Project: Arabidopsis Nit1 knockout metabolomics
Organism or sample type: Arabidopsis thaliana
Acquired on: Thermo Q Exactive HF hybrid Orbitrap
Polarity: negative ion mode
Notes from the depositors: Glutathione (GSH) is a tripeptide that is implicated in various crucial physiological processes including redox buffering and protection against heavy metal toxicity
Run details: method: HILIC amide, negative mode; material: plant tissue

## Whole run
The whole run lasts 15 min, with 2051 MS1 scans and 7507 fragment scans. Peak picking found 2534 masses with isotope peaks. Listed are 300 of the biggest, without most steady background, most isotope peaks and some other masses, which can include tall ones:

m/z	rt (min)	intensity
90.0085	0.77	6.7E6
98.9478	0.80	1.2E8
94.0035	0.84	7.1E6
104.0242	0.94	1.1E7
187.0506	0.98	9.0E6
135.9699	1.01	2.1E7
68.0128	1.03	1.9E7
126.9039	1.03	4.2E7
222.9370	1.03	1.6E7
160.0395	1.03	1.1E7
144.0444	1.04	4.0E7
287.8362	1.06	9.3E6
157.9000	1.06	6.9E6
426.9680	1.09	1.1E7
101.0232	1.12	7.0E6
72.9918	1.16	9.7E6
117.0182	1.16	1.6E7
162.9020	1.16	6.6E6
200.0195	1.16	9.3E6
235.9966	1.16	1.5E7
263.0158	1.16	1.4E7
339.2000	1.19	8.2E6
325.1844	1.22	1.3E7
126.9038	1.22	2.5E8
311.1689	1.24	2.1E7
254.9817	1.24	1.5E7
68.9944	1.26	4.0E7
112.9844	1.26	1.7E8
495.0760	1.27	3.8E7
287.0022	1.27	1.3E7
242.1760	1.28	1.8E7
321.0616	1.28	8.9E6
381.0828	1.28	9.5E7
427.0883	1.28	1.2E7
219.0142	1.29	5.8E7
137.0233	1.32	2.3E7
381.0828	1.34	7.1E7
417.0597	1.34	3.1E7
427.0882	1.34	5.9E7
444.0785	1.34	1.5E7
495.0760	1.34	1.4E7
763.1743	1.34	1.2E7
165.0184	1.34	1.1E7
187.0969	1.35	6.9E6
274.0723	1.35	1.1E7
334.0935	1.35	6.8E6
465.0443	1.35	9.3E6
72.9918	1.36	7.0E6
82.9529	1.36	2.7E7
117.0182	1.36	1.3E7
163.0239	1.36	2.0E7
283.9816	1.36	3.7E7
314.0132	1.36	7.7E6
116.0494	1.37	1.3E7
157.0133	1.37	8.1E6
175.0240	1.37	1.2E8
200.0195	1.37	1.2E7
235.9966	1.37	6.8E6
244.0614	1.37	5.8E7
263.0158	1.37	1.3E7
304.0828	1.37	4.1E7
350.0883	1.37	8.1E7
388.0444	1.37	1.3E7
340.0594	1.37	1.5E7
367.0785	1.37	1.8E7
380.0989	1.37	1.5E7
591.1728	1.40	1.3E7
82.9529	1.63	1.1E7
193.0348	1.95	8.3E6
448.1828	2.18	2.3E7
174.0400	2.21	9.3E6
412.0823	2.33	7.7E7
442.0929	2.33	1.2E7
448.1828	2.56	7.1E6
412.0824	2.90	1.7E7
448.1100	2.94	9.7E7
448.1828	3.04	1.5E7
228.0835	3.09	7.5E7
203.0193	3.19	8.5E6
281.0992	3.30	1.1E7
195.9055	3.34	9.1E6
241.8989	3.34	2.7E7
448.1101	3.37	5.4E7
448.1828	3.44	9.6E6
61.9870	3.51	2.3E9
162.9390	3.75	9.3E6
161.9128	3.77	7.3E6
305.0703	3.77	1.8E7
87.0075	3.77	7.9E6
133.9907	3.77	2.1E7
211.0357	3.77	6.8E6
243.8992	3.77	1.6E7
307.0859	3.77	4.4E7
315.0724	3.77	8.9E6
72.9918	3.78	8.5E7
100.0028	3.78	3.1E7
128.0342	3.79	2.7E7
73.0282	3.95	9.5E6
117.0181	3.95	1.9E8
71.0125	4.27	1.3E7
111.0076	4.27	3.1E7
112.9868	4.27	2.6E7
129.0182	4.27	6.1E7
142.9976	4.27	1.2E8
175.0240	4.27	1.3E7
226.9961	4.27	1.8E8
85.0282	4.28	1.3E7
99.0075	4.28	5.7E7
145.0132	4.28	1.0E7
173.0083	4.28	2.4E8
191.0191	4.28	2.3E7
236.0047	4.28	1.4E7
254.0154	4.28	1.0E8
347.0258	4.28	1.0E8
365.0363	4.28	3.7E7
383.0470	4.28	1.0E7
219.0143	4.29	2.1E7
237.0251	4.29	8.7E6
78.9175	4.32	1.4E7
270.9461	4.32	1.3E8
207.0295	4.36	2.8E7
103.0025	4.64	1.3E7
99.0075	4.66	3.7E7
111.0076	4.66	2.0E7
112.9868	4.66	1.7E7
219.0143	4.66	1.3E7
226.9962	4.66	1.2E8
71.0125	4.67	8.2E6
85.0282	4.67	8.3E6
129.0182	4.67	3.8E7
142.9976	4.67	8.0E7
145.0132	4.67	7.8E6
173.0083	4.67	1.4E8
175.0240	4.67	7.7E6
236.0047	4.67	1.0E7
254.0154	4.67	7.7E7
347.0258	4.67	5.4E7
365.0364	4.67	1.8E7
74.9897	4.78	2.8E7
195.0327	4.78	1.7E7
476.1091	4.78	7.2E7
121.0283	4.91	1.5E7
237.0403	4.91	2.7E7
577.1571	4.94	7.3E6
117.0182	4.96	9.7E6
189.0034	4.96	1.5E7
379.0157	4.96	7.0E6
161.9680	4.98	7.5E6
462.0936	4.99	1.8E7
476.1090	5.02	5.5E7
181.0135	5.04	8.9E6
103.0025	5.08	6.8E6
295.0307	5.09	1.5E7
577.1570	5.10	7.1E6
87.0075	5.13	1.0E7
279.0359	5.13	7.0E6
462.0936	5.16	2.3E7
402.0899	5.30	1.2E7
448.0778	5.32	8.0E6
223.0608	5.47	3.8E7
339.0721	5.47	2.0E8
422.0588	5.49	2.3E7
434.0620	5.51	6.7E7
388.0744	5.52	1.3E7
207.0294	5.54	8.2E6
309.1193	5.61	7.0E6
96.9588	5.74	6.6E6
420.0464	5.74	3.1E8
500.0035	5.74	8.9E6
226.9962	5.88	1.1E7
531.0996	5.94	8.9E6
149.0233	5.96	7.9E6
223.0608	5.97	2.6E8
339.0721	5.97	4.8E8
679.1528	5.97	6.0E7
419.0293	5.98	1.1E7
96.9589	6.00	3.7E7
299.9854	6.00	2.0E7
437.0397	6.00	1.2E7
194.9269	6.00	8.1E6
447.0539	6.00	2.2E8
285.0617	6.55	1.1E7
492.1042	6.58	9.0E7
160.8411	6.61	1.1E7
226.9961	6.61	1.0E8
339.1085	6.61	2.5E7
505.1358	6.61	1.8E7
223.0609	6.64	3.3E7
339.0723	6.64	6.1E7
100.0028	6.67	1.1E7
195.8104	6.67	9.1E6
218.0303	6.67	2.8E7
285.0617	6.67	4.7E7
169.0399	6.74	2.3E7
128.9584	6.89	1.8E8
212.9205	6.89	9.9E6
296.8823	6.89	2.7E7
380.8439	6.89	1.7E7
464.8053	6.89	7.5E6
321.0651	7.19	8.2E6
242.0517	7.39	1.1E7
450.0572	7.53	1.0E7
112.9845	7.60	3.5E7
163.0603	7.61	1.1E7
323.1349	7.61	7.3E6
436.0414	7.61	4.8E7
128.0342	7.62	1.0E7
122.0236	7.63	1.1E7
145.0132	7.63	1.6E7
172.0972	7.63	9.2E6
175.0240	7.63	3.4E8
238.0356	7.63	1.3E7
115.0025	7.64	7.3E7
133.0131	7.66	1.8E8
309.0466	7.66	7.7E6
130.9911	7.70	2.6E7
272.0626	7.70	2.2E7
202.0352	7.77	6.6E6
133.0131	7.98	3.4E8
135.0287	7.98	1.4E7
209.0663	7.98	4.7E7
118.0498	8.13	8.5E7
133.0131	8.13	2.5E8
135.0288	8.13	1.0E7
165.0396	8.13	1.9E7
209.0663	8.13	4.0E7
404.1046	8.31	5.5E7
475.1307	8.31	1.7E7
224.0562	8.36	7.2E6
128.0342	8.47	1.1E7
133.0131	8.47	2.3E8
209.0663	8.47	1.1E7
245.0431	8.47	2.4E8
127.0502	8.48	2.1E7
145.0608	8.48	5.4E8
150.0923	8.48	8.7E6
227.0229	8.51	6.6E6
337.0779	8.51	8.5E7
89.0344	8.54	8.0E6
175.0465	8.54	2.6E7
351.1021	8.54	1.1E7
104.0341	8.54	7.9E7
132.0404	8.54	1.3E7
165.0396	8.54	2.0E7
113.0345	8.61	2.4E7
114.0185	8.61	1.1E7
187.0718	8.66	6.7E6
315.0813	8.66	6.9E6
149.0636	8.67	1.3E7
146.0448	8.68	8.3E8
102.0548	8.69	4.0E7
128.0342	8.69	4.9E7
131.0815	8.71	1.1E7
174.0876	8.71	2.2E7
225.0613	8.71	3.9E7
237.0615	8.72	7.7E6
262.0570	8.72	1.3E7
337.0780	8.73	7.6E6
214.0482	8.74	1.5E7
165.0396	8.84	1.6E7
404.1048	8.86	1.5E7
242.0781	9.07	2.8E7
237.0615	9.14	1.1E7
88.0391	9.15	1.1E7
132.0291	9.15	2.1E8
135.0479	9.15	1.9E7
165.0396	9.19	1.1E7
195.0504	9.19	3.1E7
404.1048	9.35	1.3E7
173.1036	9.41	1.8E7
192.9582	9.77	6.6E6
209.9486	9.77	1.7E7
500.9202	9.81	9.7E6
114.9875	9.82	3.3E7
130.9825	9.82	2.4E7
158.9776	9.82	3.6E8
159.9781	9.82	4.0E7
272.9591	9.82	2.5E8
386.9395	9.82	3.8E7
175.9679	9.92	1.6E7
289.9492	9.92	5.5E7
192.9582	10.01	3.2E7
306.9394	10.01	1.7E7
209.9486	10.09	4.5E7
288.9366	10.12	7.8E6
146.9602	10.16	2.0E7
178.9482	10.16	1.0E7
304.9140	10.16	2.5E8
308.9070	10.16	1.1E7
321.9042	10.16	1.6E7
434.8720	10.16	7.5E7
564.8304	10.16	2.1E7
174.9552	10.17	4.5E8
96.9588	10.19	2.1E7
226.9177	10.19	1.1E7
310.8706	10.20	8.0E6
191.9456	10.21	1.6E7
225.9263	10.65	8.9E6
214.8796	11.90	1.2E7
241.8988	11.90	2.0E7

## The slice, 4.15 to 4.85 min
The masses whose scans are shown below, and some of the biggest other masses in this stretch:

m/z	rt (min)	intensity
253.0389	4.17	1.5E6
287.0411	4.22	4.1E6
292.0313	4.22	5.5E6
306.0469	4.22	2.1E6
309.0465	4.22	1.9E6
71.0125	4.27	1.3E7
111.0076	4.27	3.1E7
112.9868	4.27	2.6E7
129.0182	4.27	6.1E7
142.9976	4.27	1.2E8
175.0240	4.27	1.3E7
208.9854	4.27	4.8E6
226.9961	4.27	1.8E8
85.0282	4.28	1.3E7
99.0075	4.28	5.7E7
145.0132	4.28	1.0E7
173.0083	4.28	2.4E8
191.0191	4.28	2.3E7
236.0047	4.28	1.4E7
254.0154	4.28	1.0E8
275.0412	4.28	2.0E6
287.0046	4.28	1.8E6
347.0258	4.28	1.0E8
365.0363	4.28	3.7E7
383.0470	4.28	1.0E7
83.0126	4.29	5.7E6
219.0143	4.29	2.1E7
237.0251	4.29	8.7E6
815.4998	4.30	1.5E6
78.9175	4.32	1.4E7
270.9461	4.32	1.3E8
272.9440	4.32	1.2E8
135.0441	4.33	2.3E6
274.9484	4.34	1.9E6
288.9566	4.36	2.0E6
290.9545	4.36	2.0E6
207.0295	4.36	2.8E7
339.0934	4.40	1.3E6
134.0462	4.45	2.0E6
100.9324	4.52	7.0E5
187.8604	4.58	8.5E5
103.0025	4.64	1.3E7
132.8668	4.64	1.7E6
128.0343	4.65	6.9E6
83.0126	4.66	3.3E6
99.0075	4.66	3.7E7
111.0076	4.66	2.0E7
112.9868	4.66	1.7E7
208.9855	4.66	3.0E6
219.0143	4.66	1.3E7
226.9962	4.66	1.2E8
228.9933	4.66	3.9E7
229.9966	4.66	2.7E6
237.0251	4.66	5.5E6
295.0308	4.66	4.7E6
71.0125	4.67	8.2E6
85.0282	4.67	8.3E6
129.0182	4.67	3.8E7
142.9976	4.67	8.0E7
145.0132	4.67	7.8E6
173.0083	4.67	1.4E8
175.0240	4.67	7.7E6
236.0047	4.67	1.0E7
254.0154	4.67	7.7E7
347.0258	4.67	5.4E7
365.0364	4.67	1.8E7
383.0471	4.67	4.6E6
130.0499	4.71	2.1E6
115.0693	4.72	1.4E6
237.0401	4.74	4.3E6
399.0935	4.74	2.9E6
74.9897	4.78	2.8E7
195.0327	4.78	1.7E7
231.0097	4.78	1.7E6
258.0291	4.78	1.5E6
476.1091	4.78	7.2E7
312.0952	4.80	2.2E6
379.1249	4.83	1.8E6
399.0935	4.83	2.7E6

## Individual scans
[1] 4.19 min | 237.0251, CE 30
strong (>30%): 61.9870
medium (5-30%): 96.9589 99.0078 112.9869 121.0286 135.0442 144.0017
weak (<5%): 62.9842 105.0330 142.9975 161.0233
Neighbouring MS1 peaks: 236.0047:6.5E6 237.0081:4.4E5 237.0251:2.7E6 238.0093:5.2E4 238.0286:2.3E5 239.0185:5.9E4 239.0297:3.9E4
Reads as inorganic or metal-containing ion. Confidence 0.80.

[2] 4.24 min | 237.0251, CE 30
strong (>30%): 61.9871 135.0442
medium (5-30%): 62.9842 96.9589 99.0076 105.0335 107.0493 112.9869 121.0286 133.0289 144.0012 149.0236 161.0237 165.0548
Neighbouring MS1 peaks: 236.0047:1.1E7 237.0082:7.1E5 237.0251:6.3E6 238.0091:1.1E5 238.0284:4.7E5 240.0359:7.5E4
The ion is C7H9O9-. Another ion of the same compound would help confirm this. Some main peaks are unassigned, so the spectrum may be mixed.

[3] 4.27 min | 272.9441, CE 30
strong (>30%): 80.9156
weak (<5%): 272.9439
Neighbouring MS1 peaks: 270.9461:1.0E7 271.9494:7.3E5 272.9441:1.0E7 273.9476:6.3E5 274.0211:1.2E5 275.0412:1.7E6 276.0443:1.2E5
Reads as inorganic or metal-containing ion. This scan alone may not settle the call. Confidence 0.78.

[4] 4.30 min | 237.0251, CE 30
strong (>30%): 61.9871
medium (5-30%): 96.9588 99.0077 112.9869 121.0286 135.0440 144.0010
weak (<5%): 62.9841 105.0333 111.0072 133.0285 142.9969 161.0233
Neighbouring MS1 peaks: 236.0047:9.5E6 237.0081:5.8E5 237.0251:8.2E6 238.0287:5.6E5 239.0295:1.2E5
Reads as inorganic or metal-containing ion. Confidence 0.80.

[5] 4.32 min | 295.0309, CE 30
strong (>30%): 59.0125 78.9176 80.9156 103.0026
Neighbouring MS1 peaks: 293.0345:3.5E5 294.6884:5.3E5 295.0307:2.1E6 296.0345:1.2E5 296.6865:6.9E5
Best ion formula, uncertain: C9H11O11-. This scan alone may not settle the call. Confidence 0.86.
Ranked candidates for C9H12O11 [M-H]-:
- O=C1OC(O)(CO)C(=O)OC(O)(CO)C(=O)OC1CO, p=0.19
- O=COC1OC(OC(C(=O)O)C(=O)O)C(O)C(O)C1O, p=0.06
- none of these, p=0.75
Fragment ions:
- 103.0026: C3H3O4-
- 59.0125: C2H3O2-

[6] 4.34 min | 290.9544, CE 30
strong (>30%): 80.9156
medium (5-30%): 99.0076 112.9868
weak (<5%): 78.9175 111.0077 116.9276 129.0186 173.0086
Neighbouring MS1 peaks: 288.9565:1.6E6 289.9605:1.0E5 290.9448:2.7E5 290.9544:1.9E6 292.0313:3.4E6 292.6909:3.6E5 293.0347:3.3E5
Reads as inorganic or metal-containing ion. Confidence 0.80.

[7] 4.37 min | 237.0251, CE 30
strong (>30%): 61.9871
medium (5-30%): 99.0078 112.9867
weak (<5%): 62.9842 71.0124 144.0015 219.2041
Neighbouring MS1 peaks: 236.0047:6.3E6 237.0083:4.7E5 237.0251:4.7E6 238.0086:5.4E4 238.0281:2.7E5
Reads as inorganic or metal-containing ion. Confidence 0.80.

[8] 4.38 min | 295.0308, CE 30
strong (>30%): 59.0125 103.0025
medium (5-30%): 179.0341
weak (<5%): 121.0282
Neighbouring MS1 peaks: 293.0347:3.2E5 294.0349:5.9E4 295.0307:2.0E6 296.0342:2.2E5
Best ion formula, uncertain: C9H11O11-. This scan alone may not settle the call. Confidence 0.88.
Ranked candidates for C9H12O11 [M-H]-:
- O=C1OC(O)(CO)C(=O)OC(O)(CO)C(=O)OC1CO, p=0.10
- O=COC1OC(OC(C(=O)O)C(=O)O)C(O)C(O)C1O, p=0.05
- none of these, p=0.85
Fragment ions:
- 103.0025: C3H3O4-
- 59.0125: C2H3O2-

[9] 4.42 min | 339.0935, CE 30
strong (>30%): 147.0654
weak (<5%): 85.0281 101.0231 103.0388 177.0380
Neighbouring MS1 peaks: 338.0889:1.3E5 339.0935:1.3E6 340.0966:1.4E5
Formula candidates: C13H15N4O7- 0.22.

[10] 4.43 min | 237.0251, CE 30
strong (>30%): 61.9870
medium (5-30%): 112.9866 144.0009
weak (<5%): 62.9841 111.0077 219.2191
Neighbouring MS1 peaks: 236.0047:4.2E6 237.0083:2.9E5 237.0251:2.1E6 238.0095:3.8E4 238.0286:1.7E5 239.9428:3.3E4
Reads as inorganic or metal-containing ion. Confidence 0.80.

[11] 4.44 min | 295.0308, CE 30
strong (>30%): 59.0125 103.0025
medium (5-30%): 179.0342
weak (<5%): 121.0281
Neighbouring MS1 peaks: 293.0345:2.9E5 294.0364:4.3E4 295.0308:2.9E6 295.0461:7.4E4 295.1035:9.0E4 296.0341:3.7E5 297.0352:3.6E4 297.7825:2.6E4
Best ion formula, uncertain: C9H11O11-. This scan alone may not settle the call. Confidence 0.88.
Ranked candidates for C9H12O11 [M-H]-:
- O=C1OC(O)(CO)C(=O)OC(O)(CO)C(=O)OC1CO, p=0.10
- O=COC1OC(OC(C(=O)O)C(=O)O)C(O)C(O)C1O, p=0.05
- none of these, p=0.85
Fragment ions:
- 121.0281: C7H5O2-
- 103.0025: C3H3O4-
- 59.0125: C2H3O2-

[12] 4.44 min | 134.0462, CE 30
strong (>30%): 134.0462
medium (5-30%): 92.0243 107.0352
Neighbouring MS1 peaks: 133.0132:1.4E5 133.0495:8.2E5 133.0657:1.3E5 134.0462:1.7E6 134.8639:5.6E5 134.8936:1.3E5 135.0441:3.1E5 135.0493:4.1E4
Ion C5H4N5-, likely [M-H]- of C5H5N5; structure open. This scan alone may not settle the call. Confidence 0.92.
Ranked candidates for C5H5N5 [M-H]-:
- Adenine, Nc1nc[nH]c2ncnc1-2, p=0.26
- 1H-Pyrazolo[3,4-d]pyrimidin-4-amine, Nc1ncnc2[nH]ncc12, p=0.06
- none of these, p=0.68
Fragment ions:
- 134.0462: C5H4N5- precursor
- 107.0352: C4H3N4-
- 92.0243: C4H2N3-

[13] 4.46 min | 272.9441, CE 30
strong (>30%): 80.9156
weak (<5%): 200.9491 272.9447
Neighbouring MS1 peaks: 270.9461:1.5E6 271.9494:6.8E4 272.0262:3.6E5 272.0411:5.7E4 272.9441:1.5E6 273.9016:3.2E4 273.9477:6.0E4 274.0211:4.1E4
Reads as inorganic or metal-containing ion. Confidence 0.80.

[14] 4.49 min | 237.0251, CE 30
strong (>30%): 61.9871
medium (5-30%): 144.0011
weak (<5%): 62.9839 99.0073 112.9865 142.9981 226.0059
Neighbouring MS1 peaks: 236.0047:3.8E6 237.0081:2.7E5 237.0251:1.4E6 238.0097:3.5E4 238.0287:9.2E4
Reads as inorganic or metal-containing ion. Confidence 0.80.

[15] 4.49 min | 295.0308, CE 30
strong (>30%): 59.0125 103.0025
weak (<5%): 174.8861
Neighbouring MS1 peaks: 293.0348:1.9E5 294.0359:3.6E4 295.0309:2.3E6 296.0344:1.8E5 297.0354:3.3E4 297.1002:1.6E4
Best ion formula, uncertain: C9H11O11-. This scan alone may not settle the call. Confidence 0.88.
Ranked candidates for C9H12O11 [M-H]-:
- O=C1OC(O)(CO)C(=O)OC(O)(CO)C(=O)OC1CO, p=0.10
- O=COC1OC(OC(C(=O)O)C(=O)O)C(O)C(O)C1O, p=0.05
- none of these, p=0.85
Fragment ions:
- 103.0025: C3H3O4-
- 59.0125: C2H3O2-

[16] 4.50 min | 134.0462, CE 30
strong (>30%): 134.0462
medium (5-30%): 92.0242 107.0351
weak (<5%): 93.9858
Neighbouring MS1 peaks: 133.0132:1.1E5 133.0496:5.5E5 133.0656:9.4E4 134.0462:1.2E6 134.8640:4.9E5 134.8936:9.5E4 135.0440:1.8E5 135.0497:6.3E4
Ion C5H4N5-, likely [M-H]- of C5H5N5; structure open. This scan alone may not settle the call. Confidence 0.91.
Ranked candidates for C5H5N5 [M-H]-:
- Adenine, Nc1nc[nH]c2ncnc1-2, p=0.29
- 1H-Pyrazolo[3,4-d]pyrimidin-4-amine, Nc1ncnc2[nH]ncc12, p=0.06
- none of these, p=0.65
Fragment ions:
- 134.0462: C5H4N5- precursor
- 107.0351: C4H3N4-
- 92.0242: C4H2N3-

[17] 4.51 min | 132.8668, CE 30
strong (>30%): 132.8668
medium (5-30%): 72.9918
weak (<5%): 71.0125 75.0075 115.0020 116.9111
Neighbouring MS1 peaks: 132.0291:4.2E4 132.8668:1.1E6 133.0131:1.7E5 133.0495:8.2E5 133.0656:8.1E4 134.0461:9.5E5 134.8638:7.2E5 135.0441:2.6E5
No confident match or formula.

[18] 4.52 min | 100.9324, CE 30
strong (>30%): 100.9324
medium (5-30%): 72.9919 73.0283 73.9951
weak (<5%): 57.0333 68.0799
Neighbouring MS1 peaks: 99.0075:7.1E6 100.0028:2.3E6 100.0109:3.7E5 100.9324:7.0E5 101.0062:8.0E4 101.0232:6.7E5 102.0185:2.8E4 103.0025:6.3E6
Unknown. The spectrum may be mixed.

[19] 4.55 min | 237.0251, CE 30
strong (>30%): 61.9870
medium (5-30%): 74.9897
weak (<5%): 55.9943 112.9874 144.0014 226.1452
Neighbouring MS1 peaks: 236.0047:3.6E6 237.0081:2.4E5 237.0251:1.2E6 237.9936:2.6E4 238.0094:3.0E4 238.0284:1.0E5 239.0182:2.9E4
Reads as inorganic or metal-containing ion. This scan alone may not settle the call. Confidence 0.78.

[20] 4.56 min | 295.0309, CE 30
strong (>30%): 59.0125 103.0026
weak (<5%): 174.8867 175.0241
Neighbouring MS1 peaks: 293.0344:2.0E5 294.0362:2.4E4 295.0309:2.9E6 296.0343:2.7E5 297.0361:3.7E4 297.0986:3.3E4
Best ion formula, uncertain: C9H11O11-. This scan alone may not settle the call. Confidence 0.83.
Ranked candidates for C9H12O11 [M-H]-:
- O=COC1OC(OC(C(=O)O)C(=O)O)C(O)C(O)C1O, p=0.17
- O=C1OC(O)(CO)C(=O)OC(O)(CO)C(=O)OC1CO, p=0.07
- none of these, p=0.76
Fragment ions:
- 103.0026: C3H3O4-
- 59.0125: C2H3O2-

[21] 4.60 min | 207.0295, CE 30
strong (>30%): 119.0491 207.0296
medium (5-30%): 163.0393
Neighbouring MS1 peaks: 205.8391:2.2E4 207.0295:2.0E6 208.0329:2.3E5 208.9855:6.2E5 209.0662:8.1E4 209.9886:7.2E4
Ion C10H7O5-, likely [M-H]- of C10H8O5; structure open. Confidence 0.99.
Ranked candidates for C10H8O5 [M-H]-:
- 4-(2-carboxyethenyl)-2-hydroxybenzoic acid, O=C(O)C=Cc1ccc(C(=O)O)c(O)c1, p=0.08
- 5-[(E)-2-carboxyethenyl]-2-hydroxybenzoic acid, O=C(O)C=Cc1ccc(O)c(C(=O)O)c1, p=0.04
- 2-(4-hydroxy-3-oxo-1H-2-benzofuran-1-yl)acetic acid, O=C(O)CC1OC(=O)c2c(O)cccc21, p=0.04
- none of these, p=0.84
Fragment ions:
- 207.0296: C10H7O5- precursor
- 163.0393: C9H7O3-
- 119.0491: C8H7O-

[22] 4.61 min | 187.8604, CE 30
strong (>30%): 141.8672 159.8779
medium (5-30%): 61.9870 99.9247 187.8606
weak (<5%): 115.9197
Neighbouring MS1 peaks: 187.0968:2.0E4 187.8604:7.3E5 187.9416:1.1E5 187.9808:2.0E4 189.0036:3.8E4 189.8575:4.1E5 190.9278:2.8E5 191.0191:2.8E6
Reads as inorganic or metal-containing ion. Confidence 0.80.

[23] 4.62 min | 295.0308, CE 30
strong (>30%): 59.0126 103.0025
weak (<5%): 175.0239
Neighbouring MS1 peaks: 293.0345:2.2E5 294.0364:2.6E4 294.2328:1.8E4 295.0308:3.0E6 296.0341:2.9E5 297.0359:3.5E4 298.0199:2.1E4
Best ion formula, uncertain: C9H11O11-. This scan alone may not settle the call. Confidence 0.83.
Ranked candidates for C9H12O11 [M-H]-:
- O=COC1OC(OC(C(=O)O)C(=O)O)C(O)C(O)C1O, p=0.17
- O=C1OC(O)(CO)C(=O)OC(O)(CO)C(=O)OC1CO, p=0.07
- none of these, p=0.76
Fragment ions:
- 103.0025: C3H3O4-
- 59.0126: C2H3O2-

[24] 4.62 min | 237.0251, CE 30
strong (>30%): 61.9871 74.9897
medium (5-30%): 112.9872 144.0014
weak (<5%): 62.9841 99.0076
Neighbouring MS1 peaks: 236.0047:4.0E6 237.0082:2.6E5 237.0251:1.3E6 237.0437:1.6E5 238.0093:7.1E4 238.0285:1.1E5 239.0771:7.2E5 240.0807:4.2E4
The ion is C7H9O9-. Another ion of the same compound would help confirm this. Some main peaks are unassigned, so the spectrum may be mixed.

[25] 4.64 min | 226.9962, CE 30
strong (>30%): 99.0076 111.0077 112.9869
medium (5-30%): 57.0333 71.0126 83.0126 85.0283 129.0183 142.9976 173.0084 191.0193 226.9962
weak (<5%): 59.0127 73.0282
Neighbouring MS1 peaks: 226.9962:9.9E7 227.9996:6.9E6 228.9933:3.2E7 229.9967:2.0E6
Elutes with scan 24, and the two masses fit one molecule, C6H8O7, as [M+HCOO]- there and [M+Cl]- here. So this ion is probably C6H8ClO7-.
Ranked candidates:
- O=C1OC(C(O)CO)C2(O)OC12O as [M+Cl]-, p=0.08
- 5-[(1S)-1,2-dihydroxyethyl]-4-hydroperoxyoxolane-2,3-dione, O=C1OC(C(O)CO)C(OO)C1=O as [M+Cl]-, p=0.07
- 5-[(1S)-1,2-dihydroxyethyl]-3,3-dihydroxyoxolane-2,4-dione, O=C1OC(C(O)CO)C(=O)C1(O)O as [M+Cl]-, p=0.06
- O=C(O)C(O)C(O)C(Cl)C(O)C(=O)O as [M-H]- (in silico), p=0.04
- none of these, p=0.75
Fragment ions:
- 226.9962: C6H8ClO7- precursor
- 191.0193: C6H7O7-
- 173.0084: C6H5O6-
- 142.9976: C5H3O5-
- 129.0183: C5H5O4-
- 112.9869: C4HO4-
- 111.0077: C5H3O3-
- 99.0076: C4H3O3-
- 85.0283: C4H5O2-
- 83.0126: C4H3O2-
- 73.0282: C3H5O2-
- 71.0126: C3H3O2-
- 57.0333: C3H5O-

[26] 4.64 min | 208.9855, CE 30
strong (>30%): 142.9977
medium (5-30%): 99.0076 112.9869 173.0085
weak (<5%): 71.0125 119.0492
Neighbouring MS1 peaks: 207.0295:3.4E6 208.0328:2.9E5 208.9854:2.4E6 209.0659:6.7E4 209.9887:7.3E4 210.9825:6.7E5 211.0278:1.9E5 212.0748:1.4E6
Comes out with scan 25, and the two masses fit one molecule, C6H9ClO7, as [M-H]- there and [M-H-H2O]- here. Without that clue: Tentatively Dehydroascorbic acid, O=C1OC(C(O)CO)C(=O)C1=O (C6H6O6, [M+Cl]-). Confidence 0.53.
Ranked candidates for C6H6O6 [M+Cl]-:
- Dehydroascorbic acid, O=C1OC(C(O)CO)C(=O)C1=O, p=0.53
- none of these, p=0.47
Fragment ions:
- 173.0085: C6H5O6-
- 142.9977: C5H3O5-
- 112.9869: C4HO4-
- 99.0076: C4H3O3-

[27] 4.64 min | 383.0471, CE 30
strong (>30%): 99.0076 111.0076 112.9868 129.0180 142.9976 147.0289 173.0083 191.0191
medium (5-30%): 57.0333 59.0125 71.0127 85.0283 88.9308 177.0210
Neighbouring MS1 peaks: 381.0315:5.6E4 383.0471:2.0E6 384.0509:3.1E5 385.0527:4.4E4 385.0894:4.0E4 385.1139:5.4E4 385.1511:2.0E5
Appears at about the same time as scan 24, and the two masses fit one molecule, C6H8O7, as [M+HCOO]- there and [2M-H]- here. That would make the ion C12H15O14-.
Fragment ions:
- 191.0191: C6H7O7-
- 173.0083: C6H5O6-
- 147.0289: C5H7O5-
- 142.9976: C5H3O5-
- 129.0180: C5H5O4-
- 112.9868: C4HO4-
- 111.0076: C5H3O3-
- 99.0076: C4H3O3-
- 85.0283: C4H5O2-
- 71.0127: C3H3O2-
- 59.0125: C2H3O2-
- 57.0333: C3H5O-

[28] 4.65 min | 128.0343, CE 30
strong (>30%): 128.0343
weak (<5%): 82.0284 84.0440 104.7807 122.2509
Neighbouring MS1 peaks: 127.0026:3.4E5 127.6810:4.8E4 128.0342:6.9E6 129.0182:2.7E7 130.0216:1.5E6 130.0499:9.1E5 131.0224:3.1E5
The ion is C5H6NO3-. Confidence 1.00. Likely class: Carboxylic acids and derivatives.
Fragment ions:
- 128.0343: C5H6NO3- precursor
- 84.0440: C4H6NO-
- 82.0284: C4H4NO-

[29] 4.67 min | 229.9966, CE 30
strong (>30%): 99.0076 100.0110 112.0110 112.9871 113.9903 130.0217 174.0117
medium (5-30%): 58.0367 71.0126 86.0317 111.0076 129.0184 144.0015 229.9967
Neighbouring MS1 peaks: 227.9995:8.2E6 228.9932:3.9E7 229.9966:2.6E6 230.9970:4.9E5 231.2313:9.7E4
Small ions: 111.0076 C5H3O3-, 99.0076 C4H3O3-, 71.0126 C3H3O2-.

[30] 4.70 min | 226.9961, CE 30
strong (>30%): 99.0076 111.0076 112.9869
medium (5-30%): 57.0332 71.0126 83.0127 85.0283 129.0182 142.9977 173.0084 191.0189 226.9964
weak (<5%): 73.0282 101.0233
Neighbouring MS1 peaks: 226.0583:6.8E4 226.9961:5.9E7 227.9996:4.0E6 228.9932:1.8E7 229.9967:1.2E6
Appears at about the same time as scan 24, and the two masses fit one molecule, C6H8O7, as [M+HCOO]- there and [M+Cl]- here. The ion is then C6H8ClO7-.
Ranked candidates:
- O=C1OC(C(O)CO)C2(O)OC12O as [M+Cl]-, p=0.08
- 5-[(1S)-1,2-dihydroxyethyl]-4-hydroperoxyoxolane-2,3-dione, O=C1OC(C(O)CO)C(OO)C1=O as [M+Cl]-, p=0.07
- 5-[(1S)-1,2-dihydroxyethyl]-3,3-dihydroxyoxolane-2,4-dione, O=C1OC(C(O)CO)C(=O)C1(O)O as [M+Cl]-, p=0.06
- O=C(O)C(O)C(O)C(Cl)C(O)C(=O)O as [M-H]- (in silico), p=0.04
- none of these, p=0.75
Fragment ions:
- 226.9964: C6H8ClO7- precursor
- 191.0189: C6H7O7-
- 173.0084: C6H5O6-
- 142.9977: C5H3O5-
- 129.0182: C5H5O4-
- 112.9869: C4HO4-
- 111.0076: C5H3O3-
- 99.0076: C4H3O3-
- 85.0283: C4H5O2-
- 83.0127: C4H3O2-
- 73.0282: C3H5O2-
- 71.0126: C3H3O2-
- 57.0332: C3H5O-

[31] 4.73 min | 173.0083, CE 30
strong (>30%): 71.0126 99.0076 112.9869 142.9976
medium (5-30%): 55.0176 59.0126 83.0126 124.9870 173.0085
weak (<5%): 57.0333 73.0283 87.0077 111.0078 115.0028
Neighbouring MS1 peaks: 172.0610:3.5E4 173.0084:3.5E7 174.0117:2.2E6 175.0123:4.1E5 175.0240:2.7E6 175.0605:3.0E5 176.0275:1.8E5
Appears at about the same time as scan 26, and the two masses fit one molecule, C6H6O6, as [M+Cl]- there and [M-H]- here. Level 2: Dehydroascorbic acid | C6H6O6 | [M-H]- | O=C1OC(C(O)CO)C(=O)C1=O. Belongs to Organoheterocyclic compounds / Lactones.
Fragment ions:
- 173.0085: C6H5O6- precursor
- 142.9976: C5H3O5-
- 115.0028: C4H3O4-
- 112.9869: C4HO4- (piece *C1OC(=O)C(=O)C1=O)
- 111.0078: C5H3O3-
- 99.0076: C4H3O3-
- 87.0077: C3H3O3-
- 83.0126: C4H3O2-
- 73.0283: C3H5O2-
- 71.0126: C3H3O2-
- 59.0126: C2H3O2- acetate or sugar cross-ring ion
- 57.0333: C3H5O-
- 55.0176: C3H3O-

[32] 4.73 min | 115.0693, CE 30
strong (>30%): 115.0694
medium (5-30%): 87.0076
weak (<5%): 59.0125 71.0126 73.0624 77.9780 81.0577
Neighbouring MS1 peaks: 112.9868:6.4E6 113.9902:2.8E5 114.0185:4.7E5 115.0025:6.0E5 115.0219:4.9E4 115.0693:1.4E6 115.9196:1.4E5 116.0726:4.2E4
No annotation.

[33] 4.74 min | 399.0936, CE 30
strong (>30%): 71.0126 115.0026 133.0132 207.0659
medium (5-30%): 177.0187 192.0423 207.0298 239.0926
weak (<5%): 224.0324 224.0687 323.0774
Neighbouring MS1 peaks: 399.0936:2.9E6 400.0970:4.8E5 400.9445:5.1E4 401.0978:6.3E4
Best ion formula, uncertain: C17H19O11-. Confidence 0.59.
Fragment ions:
- 207.0659: C11H11O4-
- 192.0423: C10H8O4-•
- 177.0187: C9H5O4-
- 133.0132: C4H5O5-
- 115.0026: C4H3O4-
- 71.0126: C3H3O2-

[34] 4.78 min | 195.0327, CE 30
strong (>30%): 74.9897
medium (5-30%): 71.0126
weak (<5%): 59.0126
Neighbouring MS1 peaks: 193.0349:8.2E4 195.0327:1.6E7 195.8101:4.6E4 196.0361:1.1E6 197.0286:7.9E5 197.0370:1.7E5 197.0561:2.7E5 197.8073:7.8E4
[M-H]- of C6H12O5S; a weak lead is 1-Thio-glucose, OCC1OC(S)C(O)C(O)C1O or something close to it. Confidence 0.50. Likely class: Organooxygen compounds.
Ranked candidates for C6H12O5S [M-H]-:
- 1-Thio-glucose, OCC1OC(S)C(O)C(O)C1O, p=0.41
- 2-[(1R)-1,2-dihydroxyethyl]-5-sulfanyloxolane-3,4-diol, OCC(O)C1OC(S)C(O)C1O, p=0.21
- 6-(hydroxymethyl)-3-sulfanyloxane-2,4,5-triol, OCC1OC(O)C(S)C(O)C1O, p=0.06
- 2,5-bis(hydroxymethyl)-2-sulfanyloxolane-3,4-diol, OCC1OC(S)(CO)C(O)C1O, p=0.05
- 2,3,4,5,6-pentahydroxyhexanethial, OCC(O)C(O)C(O)C(O)C=S, p=0.04
- none of these, p=0.23
Fragment ions:
- 74.9897: C2H3OS-
- 71.0126: C3H3O2-
- 59.0126: C2H3O2-

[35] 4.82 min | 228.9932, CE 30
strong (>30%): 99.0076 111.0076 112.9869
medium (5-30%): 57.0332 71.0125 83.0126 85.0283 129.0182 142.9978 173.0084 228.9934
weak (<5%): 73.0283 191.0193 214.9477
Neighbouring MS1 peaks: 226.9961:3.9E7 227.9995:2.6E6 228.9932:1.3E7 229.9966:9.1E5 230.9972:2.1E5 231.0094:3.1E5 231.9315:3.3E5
Ion C6H8ClO7-, likely [M-H]- of C6H9ClO7; structure open. The selected precursor is its M+2 isotope peak. Confidence 0.72.

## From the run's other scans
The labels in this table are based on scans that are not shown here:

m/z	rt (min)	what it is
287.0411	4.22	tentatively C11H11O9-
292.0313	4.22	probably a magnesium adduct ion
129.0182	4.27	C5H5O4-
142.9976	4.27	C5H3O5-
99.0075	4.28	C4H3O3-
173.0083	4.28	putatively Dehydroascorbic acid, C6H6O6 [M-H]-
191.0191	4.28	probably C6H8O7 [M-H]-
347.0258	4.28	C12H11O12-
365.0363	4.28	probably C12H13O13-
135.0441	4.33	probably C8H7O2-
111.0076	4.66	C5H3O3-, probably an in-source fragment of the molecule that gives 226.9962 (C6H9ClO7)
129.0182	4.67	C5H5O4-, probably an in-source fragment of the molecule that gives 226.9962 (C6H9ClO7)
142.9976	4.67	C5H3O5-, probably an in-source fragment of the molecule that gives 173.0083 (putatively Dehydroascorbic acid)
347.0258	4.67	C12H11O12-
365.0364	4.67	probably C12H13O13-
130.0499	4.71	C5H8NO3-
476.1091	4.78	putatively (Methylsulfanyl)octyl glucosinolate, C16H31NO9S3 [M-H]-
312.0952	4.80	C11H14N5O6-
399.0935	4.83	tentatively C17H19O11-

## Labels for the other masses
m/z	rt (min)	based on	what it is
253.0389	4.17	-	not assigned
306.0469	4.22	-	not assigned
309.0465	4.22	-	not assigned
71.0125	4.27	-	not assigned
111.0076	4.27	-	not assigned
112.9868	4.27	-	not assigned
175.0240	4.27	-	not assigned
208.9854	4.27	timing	probably [M+Cl]- of the molecule that gives 173.0083 (putatively Dehydroascorbic acid)
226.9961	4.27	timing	probably [M+Cl]- of the molecule that gives 191.0191 (C6H8O7)
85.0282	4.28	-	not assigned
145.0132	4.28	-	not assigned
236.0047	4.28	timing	probably [M+NO3]- of the molecule that gives 173.0083 (putatively Dehydroascorbic acid)
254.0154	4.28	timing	probably [M+NO3]- of the molecule that gives 191.0191 (C6H8O7)
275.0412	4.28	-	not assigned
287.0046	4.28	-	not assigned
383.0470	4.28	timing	probably [2M-H]- of the molecule that gives 191.0191 (C6H8O7)
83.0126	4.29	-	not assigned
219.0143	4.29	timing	probably [M+HCOO]- of the molecule that gives 173.0083 (putatively Dehydroascorbic acid)
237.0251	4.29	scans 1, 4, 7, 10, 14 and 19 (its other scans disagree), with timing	probably [M+HCOO]- of the molecule that gives 191.0191 (C6H8O7)
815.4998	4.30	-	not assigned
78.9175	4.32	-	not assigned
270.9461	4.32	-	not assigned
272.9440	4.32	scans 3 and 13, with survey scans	probably an isotope peak of 270.9461
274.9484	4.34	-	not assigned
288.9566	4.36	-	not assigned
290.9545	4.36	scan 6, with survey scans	probably an isotope peak of 288.9566
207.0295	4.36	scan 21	probably C10H8O5 [M-H]-
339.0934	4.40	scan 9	not assigned
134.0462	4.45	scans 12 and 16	probably C5H5N5 [M-H]-
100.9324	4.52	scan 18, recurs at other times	not assigned (perhaps background, or a peak's tail)
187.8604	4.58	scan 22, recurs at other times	probably an inorganic or metal-containing ion (perhaps background, or a peak's tail)
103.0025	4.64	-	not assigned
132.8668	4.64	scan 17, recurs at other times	not assigned (perhaps background, or a peak's tail)
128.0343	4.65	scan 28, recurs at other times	C5H6NO3- (perhaps background, or a peak's tail)
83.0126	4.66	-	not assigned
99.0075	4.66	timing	probably an in-source fragment of the molecule that gives 173.0083 (putatively Dehydroascorbic acid)
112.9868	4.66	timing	probably an in-source fragment of the molecule that gives 173.0083 (putatively Dehydroascorbic acid)
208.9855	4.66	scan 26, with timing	probably [M+Cl]- of the molecule that gives 173.0083 (putatively Dehydroascorbic acid)
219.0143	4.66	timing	probably [M+HCOO]- of the molecule that gives 173.0083 (putatively Dehydroascorbic acid)
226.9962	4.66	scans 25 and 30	probably C6H9ClO7 [M-H]-
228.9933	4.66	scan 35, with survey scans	probably an isotope peak of 226.9962
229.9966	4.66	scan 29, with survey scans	probably an isotope peak of 226.9962
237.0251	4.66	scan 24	probably C7H9O9- (the spectrum may be mixed), which with 254.0154 and 383.0471 fits [M+HCOO]- of C6H8O7
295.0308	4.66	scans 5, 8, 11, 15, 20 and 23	tentatively C9H11O11-
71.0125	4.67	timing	probably an in-source fragment of the molecule that gives 173.0083 (putatively Dehydroascorbic acid)
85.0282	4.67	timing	probably an in-source fragment of the molecule that gives 226.9962 (C6H9ClO7)
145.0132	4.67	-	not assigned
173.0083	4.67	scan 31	putatively Dehydroascorbic acid, C6H6O6 [M-H]-
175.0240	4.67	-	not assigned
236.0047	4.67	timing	probably [M+NO3]- of the molecule that gives 173.0083 (putatively Dehydroascorbic acid)
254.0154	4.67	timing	probably [M+NO3]- of the molecule that gives 237.0251 (C6H8O7)
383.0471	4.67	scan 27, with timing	probably [2M-H]- of the molecule that gives 237.0251 (C6H8O7)
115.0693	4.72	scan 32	not assigned
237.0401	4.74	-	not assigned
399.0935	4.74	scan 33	tentatively C17H19O11-
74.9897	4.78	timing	probably an in-source fragment of the molecule that gives 195.0327 (tentatively 1-Thio-glucose or an isomer)
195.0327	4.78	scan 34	tentatively 1-Thio-glucose or an isomer, C6H12O5S [M-H]-
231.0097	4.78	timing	probably [M+Cl]- of the molecule that gives 195.0327 (tentatively 1-Thio-glucose or an isomer)
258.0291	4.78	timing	probably [M+NO3]- of the molecule that gives 195.0327 (tentatively 1-Thio-glucose or an isomer)
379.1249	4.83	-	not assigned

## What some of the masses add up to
- At 4.28 min, 4 masses probably come from one molecule, putatively Dehydroascorbic acid (C6H6O6): 173.0083 [M-H]-, 219.0143 [M+HCOO]-, 208.9854 [M+Cl]- and 236.0047 [M+NO3]-.
- At 4.28 min, 5 masses probably come from one molecule, C6H8O7: 191.0191 [M-H]-, 237.0251 [M+HCOO]-, 226.9961 [M+Cl]-, 254.0154 [M+NO3]- and 383.0470 [2M-H]-.
- At 4.66 min, 4 masses probably come from one molecule, C6H9ClO7: 226.9962 [M-H]-, 85.0282 fragment, 111.0076 fragment and 129.0182 fragment.
- At 4.66 min, 3 masses probably come from one molecule, C6H8O7: 237.0251 [M+HCOO]-, 254.0154 [M+NO3]- and 383.0471 [2M-H]-.
- At 4.67 min, 8 masses probably come from one molecule, putatively Dehydroascorbic acid (C6H6O6): 173.0083 [M-H]-, 219.0143 [M+HCOO]-, 208.9855 [M+Cl]-, 236.0047 [M+NO3]-, 71.0125 fragment, 99.0075 fragment, 112.9868 fragment and 142.9976 fragment.
- At 4.78 min, 4 masses probably come from one molecule, tentatively 1-Thio-glucose or an isomer (C6H12O5S): 195.0327 [M-H]-, 231.0097 [M+Cl]-, 258.0291 [M+NO3]- and 74.9897 fragment.